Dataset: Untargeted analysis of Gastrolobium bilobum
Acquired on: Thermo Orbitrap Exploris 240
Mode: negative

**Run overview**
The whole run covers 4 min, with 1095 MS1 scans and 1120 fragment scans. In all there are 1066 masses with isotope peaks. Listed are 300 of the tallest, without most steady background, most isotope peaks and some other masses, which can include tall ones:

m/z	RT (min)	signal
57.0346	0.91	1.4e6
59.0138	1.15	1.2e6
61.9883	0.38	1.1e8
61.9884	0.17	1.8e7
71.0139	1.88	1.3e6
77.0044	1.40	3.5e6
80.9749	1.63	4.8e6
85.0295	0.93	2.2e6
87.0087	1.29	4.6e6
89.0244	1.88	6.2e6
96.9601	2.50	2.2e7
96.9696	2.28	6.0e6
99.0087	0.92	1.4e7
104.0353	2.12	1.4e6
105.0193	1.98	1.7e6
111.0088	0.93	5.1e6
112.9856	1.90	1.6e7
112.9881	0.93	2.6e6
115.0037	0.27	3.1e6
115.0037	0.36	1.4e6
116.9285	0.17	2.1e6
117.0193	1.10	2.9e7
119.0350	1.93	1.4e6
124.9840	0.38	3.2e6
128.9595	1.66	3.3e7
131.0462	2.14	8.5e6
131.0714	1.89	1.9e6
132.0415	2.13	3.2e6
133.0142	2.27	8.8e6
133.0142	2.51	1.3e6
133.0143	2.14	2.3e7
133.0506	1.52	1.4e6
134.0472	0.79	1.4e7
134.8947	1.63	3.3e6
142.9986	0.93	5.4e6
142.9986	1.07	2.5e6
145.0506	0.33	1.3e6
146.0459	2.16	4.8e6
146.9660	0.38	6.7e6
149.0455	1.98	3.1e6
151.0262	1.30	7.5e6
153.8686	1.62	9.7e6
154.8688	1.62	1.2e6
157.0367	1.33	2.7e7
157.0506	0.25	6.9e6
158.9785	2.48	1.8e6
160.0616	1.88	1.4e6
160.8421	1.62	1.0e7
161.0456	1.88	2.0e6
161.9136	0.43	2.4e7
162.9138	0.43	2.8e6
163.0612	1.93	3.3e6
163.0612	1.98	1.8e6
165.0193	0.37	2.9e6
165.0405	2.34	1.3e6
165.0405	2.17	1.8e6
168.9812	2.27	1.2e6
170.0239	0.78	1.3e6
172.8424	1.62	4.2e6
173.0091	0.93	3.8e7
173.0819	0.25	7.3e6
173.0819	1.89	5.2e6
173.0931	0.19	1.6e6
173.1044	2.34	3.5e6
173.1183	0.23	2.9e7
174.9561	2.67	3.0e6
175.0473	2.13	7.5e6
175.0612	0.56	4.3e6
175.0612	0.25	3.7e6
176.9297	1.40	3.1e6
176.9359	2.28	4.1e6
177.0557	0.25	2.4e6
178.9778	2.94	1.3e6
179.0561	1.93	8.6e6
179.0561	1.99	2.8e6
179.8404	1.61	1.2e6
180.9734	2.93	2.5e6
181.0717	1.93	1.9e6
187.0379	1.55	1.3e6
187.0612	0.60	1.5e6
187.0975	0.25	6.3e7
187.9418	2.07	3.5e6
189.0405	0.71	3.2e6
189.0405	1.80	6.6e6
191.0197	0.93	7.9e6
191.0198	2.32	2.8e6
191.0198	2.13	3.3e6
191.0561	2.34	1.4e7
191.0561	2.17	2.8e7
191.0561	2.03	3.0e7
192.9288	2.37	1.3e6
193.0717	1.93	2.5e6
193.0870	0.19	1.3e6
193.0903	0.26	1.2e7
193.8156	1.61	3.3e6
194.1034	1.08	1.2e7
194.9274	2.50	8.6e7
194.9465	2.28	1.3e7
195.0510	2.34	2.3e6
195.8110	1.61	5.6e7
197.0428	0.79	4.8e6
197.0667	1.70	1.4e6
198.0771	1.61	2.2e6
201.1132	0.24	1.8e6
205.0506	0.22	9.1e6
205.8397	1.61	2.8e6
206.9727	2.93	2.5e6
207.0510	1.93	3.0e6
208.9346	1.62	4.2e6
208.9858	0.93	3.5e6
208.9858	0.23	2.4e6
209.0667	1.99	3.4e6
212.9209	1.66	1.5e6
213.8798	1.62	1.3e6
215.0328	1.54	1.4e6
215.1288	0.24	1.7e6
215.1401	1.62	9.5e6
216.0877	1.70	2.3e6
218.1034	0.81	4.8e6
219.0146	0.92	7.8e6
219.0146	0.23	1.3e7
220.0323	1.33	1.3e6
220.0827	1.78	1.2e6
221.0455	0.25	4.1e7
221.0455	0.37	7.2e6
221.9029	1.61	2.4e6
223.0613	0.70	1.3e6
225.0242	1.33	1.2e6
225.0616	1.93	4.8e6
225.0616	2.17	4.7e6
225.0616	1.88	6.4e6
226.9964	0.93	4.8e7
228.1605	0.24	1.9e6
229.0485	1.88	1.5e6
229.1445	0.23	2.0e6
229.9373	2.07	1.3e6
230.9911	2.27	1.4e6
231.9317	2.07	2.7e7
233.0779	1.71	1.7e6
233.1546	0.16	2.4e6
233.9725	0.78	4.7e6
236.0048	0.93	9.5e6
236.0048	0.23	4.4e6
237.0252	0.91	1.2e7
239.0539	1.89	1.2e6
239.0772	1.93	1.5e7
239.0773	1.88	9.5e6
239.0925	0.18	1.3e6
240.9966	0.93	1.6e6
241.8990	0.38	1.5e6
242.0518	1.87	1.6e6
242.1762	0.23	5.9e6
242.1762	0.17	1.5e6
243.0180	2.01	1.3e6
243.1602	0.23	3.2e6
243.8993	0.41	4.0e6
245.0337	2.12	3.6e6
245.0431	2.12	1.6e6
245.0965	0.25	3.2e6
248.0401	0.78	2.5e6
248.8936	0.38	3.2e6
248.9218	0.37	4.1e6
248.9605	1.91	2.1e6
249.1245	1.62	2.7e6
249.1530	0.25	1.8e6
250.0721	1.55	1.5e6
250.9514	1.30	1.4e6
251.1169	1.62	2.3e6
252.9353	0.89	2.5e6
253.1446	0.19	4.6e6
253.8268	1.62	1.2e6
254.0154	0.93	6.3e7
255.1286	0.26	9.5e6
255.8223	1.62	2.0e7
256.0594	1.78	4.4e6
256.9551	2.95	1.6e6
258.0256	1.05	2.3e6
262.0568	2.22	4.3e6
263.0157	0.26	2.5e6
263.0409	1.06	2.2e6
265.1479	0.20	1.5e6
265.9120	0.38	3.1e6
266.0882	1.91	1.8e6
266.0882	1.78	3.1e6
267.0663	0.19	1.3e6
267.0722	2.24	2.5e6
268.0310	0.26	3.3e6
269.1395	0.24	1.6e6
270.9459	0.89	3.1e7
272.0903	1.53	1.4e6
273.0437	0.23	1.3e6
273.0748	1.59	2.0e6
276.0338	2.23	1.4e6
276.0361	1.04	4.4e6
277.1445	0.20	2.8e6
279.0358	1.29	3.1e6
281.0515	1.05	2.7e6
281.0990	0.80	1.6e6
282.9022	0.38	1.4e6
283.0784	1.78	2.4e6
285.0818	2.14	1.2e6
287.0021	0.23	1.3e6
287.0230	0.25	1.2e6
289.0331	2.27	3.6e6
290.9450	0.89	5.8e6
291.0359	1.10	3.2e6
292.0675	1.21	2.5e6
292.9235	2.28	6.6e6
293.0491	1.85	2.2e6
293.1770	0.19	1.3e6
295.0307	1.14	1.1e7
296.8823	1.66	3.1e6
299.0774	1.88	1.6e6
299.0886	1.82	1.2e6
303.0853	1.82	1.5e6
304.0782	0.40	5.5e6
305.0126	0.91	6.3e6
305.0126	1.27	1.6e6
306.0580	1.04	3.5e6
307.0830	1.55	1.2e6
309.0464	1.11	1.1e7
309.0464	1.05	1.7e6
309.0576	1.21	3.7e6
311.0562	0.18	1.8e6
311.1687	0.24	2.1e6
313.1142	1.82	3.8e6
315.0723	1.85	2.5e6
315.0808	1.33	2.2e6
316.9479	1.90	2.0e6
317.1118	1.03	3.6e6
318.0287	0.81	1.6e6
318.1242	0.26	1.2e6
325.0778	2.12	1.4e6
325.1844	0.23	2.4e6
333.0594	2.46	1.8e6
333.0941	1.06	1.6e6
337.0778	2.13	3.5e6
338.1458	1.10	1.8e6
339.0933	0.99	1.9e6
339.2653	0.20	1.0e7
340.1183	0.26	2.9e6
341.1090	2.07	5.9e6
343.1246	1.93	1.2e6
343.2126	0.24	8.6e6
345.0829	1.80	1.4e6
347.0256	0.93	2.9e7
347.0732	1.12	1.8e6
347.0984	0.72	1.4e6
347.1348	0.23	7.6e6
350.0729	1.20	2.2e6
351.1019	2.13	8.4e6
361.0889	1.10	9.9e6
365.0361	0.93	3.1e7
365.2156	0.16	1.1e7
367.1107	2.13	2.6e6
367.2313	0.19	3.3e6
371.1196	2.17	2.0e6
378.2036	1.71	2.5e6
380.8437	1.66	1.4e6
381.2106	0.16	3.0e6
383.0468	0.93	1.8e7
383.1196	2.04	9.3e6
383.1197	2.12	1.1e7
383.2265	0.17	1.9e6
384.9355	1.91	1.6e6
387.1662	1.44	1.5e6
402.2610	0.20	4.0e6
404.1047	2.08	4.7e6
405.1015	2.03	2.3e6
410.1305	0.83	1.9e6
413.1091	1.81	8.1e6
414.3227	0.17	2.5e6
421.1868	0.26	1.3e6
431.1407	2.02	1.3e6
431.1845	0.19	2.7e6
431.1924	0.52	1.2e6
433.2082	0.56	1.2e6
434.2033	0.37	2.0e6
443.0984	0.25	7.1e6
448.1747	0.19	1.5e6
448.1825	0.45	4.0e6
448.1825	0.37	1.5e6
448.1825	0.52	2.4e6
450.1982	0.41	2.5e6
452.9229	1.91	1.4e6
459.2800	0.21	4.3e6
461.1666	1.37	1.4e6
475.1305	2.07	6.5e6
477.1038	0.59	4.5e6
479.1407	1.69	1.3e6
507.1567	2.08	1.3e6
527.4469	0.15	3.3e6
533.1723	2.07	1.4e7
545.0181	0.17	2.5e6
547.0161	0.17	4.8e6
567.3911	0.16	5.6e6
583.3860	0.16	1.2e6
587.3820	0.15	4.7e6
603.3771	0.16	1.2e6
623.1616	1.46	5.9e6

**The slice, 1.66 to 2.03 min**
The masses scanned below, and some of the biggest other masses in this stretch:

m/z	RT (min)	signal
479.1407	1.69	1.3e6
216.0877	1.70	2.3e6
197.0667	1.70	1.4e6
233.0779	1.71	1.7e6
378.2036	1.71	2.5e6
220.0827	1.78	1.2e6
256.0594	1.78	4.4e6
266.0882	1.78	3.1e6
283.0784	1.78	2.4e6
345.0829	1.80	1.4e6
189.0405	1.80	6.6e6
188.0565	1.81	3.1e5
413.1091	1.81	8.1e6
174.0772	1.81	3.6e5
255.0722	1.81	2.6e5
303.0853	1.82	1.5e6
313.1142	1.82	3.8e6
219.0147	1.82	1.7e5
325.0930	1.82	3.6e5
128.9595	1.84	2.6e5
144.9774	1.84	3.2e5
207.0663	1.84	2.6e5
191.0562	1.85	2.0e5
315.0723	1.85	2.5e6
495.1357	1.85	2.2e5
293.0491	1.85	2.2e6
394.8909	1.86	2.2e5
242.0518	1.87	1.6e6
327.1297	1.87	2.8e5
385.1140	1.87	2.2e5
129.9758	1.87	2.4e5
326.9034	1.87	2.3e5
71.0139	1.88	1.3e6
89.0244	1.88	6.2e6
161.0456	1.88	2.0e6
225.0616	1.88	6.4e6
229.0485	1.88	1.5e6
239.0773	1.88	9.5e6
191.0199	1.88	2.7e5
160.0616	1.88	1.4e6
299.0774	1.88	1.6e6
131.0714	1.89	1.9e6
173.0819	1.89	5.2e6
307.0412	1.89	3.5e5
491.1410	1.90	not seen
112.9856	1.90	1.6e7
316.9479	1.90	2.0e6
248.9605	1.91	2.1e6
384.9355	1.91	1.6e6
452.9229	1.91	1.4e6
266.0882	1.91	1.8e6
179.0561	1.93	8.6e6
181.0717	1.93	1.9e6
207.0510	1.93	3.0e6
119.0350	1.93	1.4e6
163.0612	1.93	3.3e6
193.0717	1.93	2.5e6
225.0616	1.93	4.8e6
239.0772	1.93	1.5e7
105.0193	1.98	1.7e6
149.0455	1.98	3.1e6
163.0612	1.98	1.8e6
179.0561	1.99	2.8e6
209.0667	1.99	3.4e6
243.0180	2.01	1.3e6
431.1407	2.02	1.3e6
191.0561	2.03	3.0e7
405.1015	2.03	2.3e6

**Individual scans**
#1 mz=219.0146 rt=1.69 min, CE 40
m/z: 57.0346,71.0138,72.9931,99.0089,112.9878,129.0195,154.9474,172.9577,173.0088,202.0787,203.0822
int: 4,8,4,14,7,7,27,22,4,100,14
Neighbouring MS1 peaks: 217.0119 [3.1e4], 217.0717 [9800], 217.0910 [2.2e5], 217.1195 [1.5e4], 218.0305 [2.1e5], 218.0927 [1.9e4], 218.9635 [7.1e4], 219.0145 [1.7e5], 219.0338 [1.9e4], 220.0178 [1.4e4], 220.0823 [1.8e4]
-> Ion formula probably C7H7O8-. Some main peaks are unassigned, so the spectrum may be mixed.

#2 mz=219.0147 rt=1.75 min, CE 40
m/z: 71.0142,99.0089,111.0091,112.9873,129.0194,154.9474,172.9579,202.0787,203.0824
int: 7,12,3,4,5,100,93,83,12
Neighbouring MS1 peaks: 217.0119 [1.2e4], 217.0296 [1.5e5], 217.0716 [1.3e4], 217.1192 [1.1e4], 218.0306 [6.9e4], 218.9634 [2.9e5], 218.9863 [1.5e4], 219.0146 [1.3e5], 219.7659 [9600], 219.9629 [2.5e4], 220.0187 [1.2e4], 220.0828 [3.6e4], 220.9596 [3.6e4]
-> Ion formula probably C7H7O8-. Some main peaks are unassigned, so the spectrum may be mixed. The spectrum may be mixed.

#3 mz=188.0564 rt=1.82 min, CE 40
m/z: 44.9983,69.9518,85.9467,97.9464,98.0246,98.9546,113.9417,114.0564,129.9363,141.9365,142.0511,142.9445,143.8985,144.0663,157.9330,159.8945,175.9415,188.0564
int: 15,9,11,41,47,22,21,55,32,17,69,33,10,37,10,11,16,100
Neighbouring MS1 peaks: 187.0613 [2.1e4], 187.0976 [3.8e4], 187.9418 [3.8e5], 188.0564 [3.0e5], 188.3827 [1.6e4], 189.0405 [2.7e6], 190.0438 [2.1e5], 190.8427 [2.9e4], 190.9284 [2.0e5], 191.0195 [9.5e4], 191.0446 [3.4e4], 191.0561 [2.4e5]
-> Composition C7H10NO5-; not identified further. The spectrum may be mixed.

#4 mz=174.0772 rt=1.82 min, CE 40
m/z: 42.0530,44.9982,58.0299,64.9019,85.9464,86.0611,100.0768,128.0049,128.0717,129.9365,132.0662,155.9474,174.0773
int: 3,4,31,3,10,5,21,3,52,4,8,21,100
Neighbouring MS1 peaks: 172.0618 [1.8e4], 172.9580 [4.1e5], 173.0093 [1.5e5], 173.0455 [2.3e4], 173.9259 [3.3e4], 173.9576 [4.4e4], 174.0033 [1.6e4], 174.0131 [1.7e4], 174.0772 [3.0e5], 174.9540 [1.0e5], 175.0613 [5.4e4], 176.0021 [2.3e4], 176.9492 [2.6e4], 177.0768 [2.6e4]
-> Composition C7H12NO4-; not identified further.
Peak assignments: m/z 174.0773 C7H12NO4- (precursor) | m/z 132.0662 C5H10NO3- (loss of C2H2O) | m/z 128.0717 C6H10NO2- (loss of CH2O2) | m/z 100.0768 C5H10NO- (loss of C2H2O3) | m/z 86.0611 C4H8NO- (loss of C3H4O3) | m/z 58.0299 C2H4NO- | m/z 44.9982 CHO2-

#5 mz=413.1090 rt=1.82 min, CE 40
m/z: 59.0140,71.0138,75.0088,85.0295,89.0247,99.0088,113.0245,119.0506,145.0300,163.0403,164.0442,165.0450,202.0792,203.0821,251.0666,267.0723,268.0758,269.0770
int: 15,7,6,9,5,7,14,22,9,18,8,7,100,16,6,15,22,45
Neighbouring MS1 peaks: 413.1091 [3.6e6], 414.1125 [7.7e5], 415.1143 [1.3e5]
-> Ion formula probably C18H21O11-.
Peak assignments: m/z 267.0723 C9H15O9- | m/z 163.0403 C9H7O3- | m/z 145.0300 C9H5O2- | m/z 119.0506 C8H7O- | m/z 113.0245 C5H5O3- | m/z 99.0088 C4H3O3- | m/z 89.0247 C3H5O3- | m/z 85.0295 C4H5O2- | m/z 75.0088 C2H3O3- | m/z 71.0138 C3H3O2- | m/z 59.0140 C2H3O2-

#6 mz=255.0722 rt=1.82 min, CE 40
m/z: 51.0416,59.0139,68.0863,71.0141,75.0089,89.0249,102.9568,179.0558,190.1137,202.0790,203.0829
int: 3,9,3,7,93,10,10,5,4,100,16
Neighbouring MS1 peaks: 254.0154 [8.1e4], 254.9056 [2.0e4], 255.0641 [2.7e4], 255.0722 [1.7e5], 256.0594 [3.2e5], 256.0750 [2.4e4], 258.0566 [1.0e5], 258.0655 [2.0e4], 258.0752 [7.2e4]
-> Composition C8H15O9-; not identified further. Another ion of the same compound would help confirm this. Some main peaks are unassigned, so the spectrum may be mixed.

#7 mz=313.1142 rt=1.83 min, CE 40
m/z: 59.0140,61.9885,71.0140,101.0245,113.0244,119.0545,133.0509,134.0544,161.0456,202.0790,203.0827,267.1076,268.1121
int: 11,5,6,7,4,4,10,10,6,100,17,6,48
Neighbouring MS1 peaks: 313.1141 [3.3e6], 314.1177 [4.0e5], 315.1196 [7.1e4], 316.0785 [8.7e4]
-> Ion formula probably C11H21O10-. Some main peaks are unassigned, so the spectrum may be mixed.

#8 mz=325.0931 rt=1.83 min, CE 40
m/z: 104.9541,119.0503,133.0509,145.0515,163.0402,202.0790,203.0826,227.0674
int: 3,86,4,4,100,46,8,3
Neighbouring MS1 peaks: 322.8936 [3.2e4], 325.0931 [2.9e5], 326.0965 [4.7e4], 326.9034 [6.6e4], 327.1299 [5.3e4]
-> C15H17O8-; most likely C15H18O8 as [M-H]-. No structure assigned.
Peak assignments: m/z 163.0402 C9H7O3- | m/z 145.0515 C6H9O4- | m/z 119.0503 C8H7O-
Possible structures for C15H18O8 [M-H]- (probability): 0.05 O=C(O)C=Cc1ccc(OC2OC(CO)C(O)C(O)C2O)cc1 | 0.04 O=C(O)C=Cc1ccccc1OC1OC(CO)C(O)C(O)C1O | 0.03 Coumaroyl Hexoside, O=C(C=Cc1ccc(O)cc1)OC1OC(CO)C(O)C(O)C1O | 0.88 other

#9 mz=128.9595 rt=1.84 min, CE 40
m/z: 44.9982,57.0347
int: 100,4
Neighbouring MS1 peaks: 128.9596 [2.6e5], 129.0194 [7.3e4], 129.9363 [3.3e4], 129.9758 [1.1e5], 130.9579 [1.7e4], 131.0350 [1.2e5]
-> Likely salt cluster ion: C2H2O4K-.

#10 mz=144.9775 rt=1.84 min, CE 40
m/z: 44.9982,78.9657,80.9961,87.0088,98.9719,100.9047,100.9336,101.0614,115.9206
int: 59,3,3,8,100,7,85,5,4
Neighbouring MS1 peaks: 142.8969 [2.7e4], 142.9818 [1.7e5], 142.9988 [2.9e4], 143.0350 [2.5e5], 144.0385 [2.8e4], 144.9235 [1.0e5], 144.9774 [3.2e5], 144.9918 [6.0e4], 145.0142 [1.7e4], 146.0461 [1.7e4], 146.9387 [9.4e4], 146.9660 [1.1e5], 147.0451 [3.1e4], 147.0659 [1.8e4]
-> Likely inorganic or metal-containing ion.

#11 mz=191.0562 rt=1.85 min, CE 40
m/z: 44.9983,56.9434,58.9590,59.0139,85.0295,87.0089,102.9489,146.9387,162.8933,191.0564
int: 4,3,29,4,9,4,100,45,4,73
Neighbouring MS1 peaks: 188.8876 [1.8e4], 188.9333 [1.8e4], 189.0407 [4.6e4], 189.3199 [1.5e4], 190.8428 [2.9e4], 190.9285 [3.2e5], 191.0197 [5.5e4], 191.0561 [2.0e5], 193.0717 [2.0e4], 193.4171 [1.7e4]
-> Composition C7H11O6-; not identified further. A better scan would help confirm this. Some main peaks are unassigned, so the spectrum may be mixed. The spectrum may be mixed.

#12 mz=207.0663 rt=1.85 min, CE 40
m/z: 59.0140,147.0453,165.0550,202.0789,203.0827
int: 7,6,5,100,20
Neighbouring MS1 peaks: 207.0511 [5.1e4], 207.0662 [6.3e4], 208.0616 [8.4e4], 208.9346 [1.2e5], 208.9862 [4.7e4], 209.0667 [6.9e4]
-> Composition C11H11O4-; not identified further. Some main peaks are unassigned, so the spectrum may be mixed.

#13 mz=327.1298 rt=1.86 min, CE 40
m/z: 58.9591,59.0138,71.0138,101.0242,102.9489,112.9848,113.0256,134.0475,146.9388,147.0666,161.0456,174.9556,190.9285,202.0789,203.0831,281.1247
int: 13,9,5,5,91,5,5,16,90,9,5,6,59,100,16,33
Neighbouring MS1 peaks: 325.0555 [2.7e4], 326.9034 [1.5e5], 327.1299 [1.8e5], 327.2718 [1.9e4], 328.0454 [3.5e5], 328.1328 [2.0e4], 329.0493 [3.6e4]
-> Ion formula probably C12H23O10-. Some main peaks are unassigned, so the spectrum may be mixed.

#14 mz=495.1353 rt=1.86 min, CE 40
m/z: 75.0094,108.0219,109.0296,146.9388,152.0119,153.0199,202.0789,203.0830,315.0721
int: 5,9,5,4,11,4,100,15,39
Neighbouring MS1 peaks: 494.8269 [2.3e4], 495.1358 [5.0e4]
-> Precursor loses C6H12O6 to 315.0721. Low-mass fragments fit 109.0296 C6H5O2-. No formula scored well. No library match.

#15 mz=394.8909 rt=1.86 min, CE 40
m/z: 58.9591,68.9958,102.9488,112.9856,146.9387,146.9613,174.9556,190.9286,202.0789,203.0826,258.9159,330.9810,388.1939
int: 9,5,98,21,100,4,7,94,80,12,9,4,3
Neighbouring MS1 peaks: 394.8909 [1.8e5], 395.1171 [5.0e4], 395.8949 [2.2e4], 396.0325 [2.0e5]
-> Likely inorganic or metal-containing ion.

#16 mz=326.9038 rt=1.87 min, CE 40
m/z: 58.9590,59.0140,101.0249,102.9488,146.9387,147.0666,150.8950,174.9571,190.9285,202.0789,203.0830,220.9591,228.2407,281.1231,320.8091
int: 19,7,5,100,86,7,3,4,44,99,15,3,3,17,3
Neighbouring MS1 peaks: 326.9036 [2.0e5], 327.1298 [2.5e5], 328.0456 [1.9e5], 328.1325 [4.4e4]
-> Likely inorganic or metal-containing ion. The spectrum may be mixed.

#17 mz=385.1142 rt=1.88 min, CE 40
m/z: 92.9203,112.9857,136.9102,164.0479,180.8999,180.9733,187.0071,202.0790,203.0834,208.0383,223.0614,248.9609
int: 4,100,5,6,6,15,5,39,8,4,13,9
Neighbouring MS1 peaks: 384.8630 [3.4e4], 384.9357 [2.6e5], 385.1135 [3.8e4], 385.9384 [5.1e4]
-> Ion formula probably C17H21O10-. Another ion of the same compound would help confirm this. Some main peaks are unassigned, so the spectrum may be mixed. The spectrum may be mixed.

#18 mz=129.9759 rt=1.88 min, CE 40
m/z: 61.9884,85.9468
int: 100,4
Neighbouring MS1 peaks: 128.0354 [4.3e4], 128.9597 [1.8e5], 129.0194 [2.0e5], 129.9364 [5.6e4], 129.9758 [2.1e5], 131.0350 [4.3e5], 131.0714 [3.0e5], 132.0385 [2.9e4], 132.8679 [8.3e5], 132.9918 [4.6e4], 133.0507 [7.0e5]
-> Likely salt cluster ion: CHNO5Na-.

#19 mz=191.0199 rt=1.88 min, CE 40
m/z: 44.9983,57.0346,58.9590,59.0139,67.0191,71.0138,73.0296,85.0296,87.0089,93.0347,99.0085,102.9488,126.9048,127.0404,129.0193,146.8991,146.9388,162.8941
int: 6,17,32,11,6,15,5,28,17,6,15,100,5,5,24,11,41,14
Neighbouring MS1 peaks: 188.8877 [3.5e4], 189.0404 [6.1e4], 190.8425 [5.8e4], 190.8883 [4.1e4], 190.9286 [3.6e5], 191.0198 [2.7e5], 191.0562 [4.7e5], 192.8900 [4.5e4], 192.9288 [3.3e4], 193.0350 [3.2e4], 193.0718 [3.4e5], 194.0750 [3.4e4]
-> Composition C6H7O7-; not identified further. A better scan would help confirm this. The spectrum may be mixed.

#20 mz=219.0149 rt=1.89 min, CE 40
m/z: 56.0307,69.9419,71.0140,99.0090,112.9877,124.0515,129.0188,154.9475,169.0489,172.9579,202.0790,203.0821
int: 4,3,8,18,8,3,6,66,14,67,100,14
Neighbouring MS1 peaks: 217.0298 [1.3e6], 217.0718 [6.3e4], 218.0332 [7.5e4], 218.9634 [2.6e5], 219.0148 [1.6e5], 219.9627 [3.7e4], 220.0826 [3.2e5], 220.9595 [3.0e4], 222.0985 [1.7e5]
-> Ion formula probably C7H7O8-. Some main peaks are unassigned, so the spectrum may be mixed. The spectrum may be mixed.

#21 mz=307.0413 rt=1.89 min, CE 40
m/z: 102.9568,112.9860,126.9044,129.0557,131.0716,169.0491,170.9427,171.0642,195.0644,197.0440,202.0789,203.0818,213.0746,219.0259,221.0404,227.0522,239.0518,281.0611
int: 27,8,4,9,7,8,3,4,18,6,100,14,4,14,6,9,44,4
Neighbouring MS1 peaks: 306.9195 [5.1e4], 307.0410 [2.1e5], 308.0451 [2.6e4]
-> No formula scored well. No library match.

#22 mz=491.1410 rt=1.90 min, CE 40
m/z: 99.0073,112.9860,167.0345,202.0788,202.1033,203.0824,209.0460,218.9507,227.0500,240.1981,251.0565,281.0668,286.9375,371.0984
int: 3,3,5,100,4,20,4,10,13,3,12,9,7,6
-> Ion formula probably C20H27O14-.
Peak assignments: m/z 371.0984 C16H19O10- | m/z 281.0668 C13H13O7- | m/z 251.0565 C12H11O6- | m/z 167.0345 C8H7O4-
Possible structures for C20H28O14 [M-H]- (probability): 0.17 CC(=O)c1c(O)c(C2OC(CO)C(O)C(O)C2O)c(O)c(C2OC(CO)C(O)C(O)C2O)c1O | 0.83 other

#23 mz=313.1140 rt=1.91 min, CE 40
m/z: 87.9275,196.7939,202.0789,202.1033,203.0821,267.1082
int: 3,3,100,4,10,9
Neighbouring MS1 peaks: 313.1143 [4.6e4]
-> Composition C11H21O10-; not identified further. A better scan would help confirm this. Some main peaks are unassigned, so the spectrum may be mixed.

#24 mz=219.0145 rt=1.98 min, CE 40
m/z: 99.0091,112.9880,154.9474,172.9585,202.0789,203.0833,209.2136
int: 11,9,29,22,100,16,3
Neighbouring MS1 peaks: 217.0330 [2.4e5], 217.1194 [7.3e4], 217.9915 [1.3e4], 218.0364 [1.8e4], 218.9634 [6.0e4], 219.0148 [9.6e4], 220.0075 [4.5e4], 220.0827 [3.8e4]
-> Ion formula probably C7H7O8-. Some main peaks are unassigned, so the spectrum may be mixed.

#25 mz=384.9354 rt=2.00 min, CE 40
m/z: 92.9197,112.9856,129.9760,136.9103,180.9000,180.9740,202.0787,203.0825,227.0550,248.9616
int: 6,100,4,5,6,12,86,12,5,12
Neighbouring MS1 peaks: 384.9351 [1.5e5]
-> Likely inorganic or metal-containing ion.

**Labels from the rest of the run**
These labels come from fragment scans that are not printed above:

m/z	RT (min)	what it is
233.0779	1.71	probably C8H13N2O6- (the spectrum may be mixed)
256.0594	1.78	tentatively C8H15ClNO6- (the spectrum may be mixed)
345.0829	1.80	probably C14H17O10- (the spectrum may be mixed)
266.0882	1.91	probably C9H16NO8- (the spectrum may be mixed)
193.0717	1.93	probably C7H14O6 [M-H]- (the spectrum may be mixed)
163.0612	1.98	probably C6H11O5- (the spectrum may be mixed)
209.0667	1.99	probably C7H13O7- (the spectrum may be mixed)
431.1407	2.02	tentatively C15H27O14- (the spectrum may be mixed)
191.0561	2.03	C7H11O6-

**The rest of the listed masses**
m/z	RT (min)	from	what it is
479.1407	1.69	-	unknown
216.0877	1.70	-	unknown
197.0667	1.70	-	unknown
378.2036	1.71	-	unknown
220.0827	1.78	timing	probably [M-H]- of the molecule that gives 256.0594 (tentatively C8H15NO6)
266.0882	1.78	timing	probably [M+HCOO]- of the molecule that gives 256.0594 (tentatively C8H15NO6)
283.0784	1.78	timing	probably [M+NO3]- of the molecule that gives 256.0594 (tentatively C8H15NO6)
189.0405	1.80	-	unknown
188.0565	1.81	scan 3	probably C7H10NO5- (the spectrum may be mixed)
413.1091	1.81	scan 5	tentatively C18H21O11-
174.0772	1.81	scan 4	C7H12NO4-
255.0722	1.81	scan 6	probably C8H15O9- (the spectrum may be mixed)
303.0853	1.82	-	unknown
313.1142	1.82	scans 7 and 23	tentatively C11H21O10- (the spectrum may be mixed)
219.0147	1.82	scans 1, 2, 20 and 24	tentatively C7H7O8- (the spectrum may be mixed)
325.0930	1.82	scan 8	probably C15H18O8 [M-H]-
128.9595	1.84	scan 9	probably a salt cluster ion
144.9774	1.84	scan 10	probably an inorganic or metal-containing ion
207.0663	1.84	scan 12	probably C11H11O4- (the spectrum may be mixed)
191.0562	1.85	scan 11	probably C7H11O6- (the spectrum may be mixed)
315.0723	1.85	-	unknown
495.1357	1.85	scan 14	unknown
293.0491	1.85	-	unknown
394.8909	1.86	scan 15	probably an inorganic or metal-containing ion
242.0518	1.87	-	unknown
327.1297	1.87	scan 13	tentatively C12H23O10- (the spectrum may be mixed)
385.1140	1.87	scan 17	tentatively C17H21O10- (the spectrum may be mixed)
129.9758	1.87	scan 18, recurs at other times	probably a salt cluster ion (perhaps background, or a peak's tail)
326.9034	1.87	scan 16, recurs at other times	probably an inorganic or metal-containing ion (perhaps background, or a peak's tail)
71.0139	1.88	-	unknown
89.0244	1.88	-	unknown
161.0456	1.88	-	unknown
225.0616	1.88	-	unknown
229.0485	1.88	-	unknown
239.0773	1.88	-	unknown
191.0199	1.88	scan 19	probably C6H7O7- (the spectrum may be mixed)
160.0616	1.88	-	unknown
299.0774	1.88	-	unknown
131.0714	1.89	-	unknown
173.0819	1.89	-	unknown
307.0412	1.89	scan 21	unknown
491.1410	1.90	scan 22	tentatively C20H27O14- (not in the survey scan, so doubtful)
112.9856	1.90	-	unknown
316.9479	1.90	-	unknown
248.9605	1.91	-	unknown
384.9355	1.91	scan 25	probably an inorganic or metal-containing ion
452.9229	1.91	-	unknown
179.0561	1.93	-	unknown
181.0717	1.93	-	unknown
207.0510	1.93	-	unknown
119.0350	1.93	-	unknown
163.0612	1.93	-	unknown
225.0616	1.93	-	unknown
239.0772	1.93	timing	probably [M+HCOO]- of the molecule that gives 193.0717 (C7H14O6)
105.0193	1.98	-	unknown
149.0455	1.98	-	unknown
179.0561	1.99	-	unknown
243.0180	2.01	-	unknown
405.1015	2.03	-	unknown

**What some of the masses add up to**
- At 1.78 min, 4 masses probably come from one molecule, C8H15NO6: 256.0594 [M+Cl]-, 220.0827 [M-H]-, 266.0882 [M+HCOO]- and 283.0784 [M+NO3]-.
- At 1.93 min, 2 masses probably come from one molecule, C7H14O6: 193.0717 [M-H]- and 239.0772 [M+HCOO]-.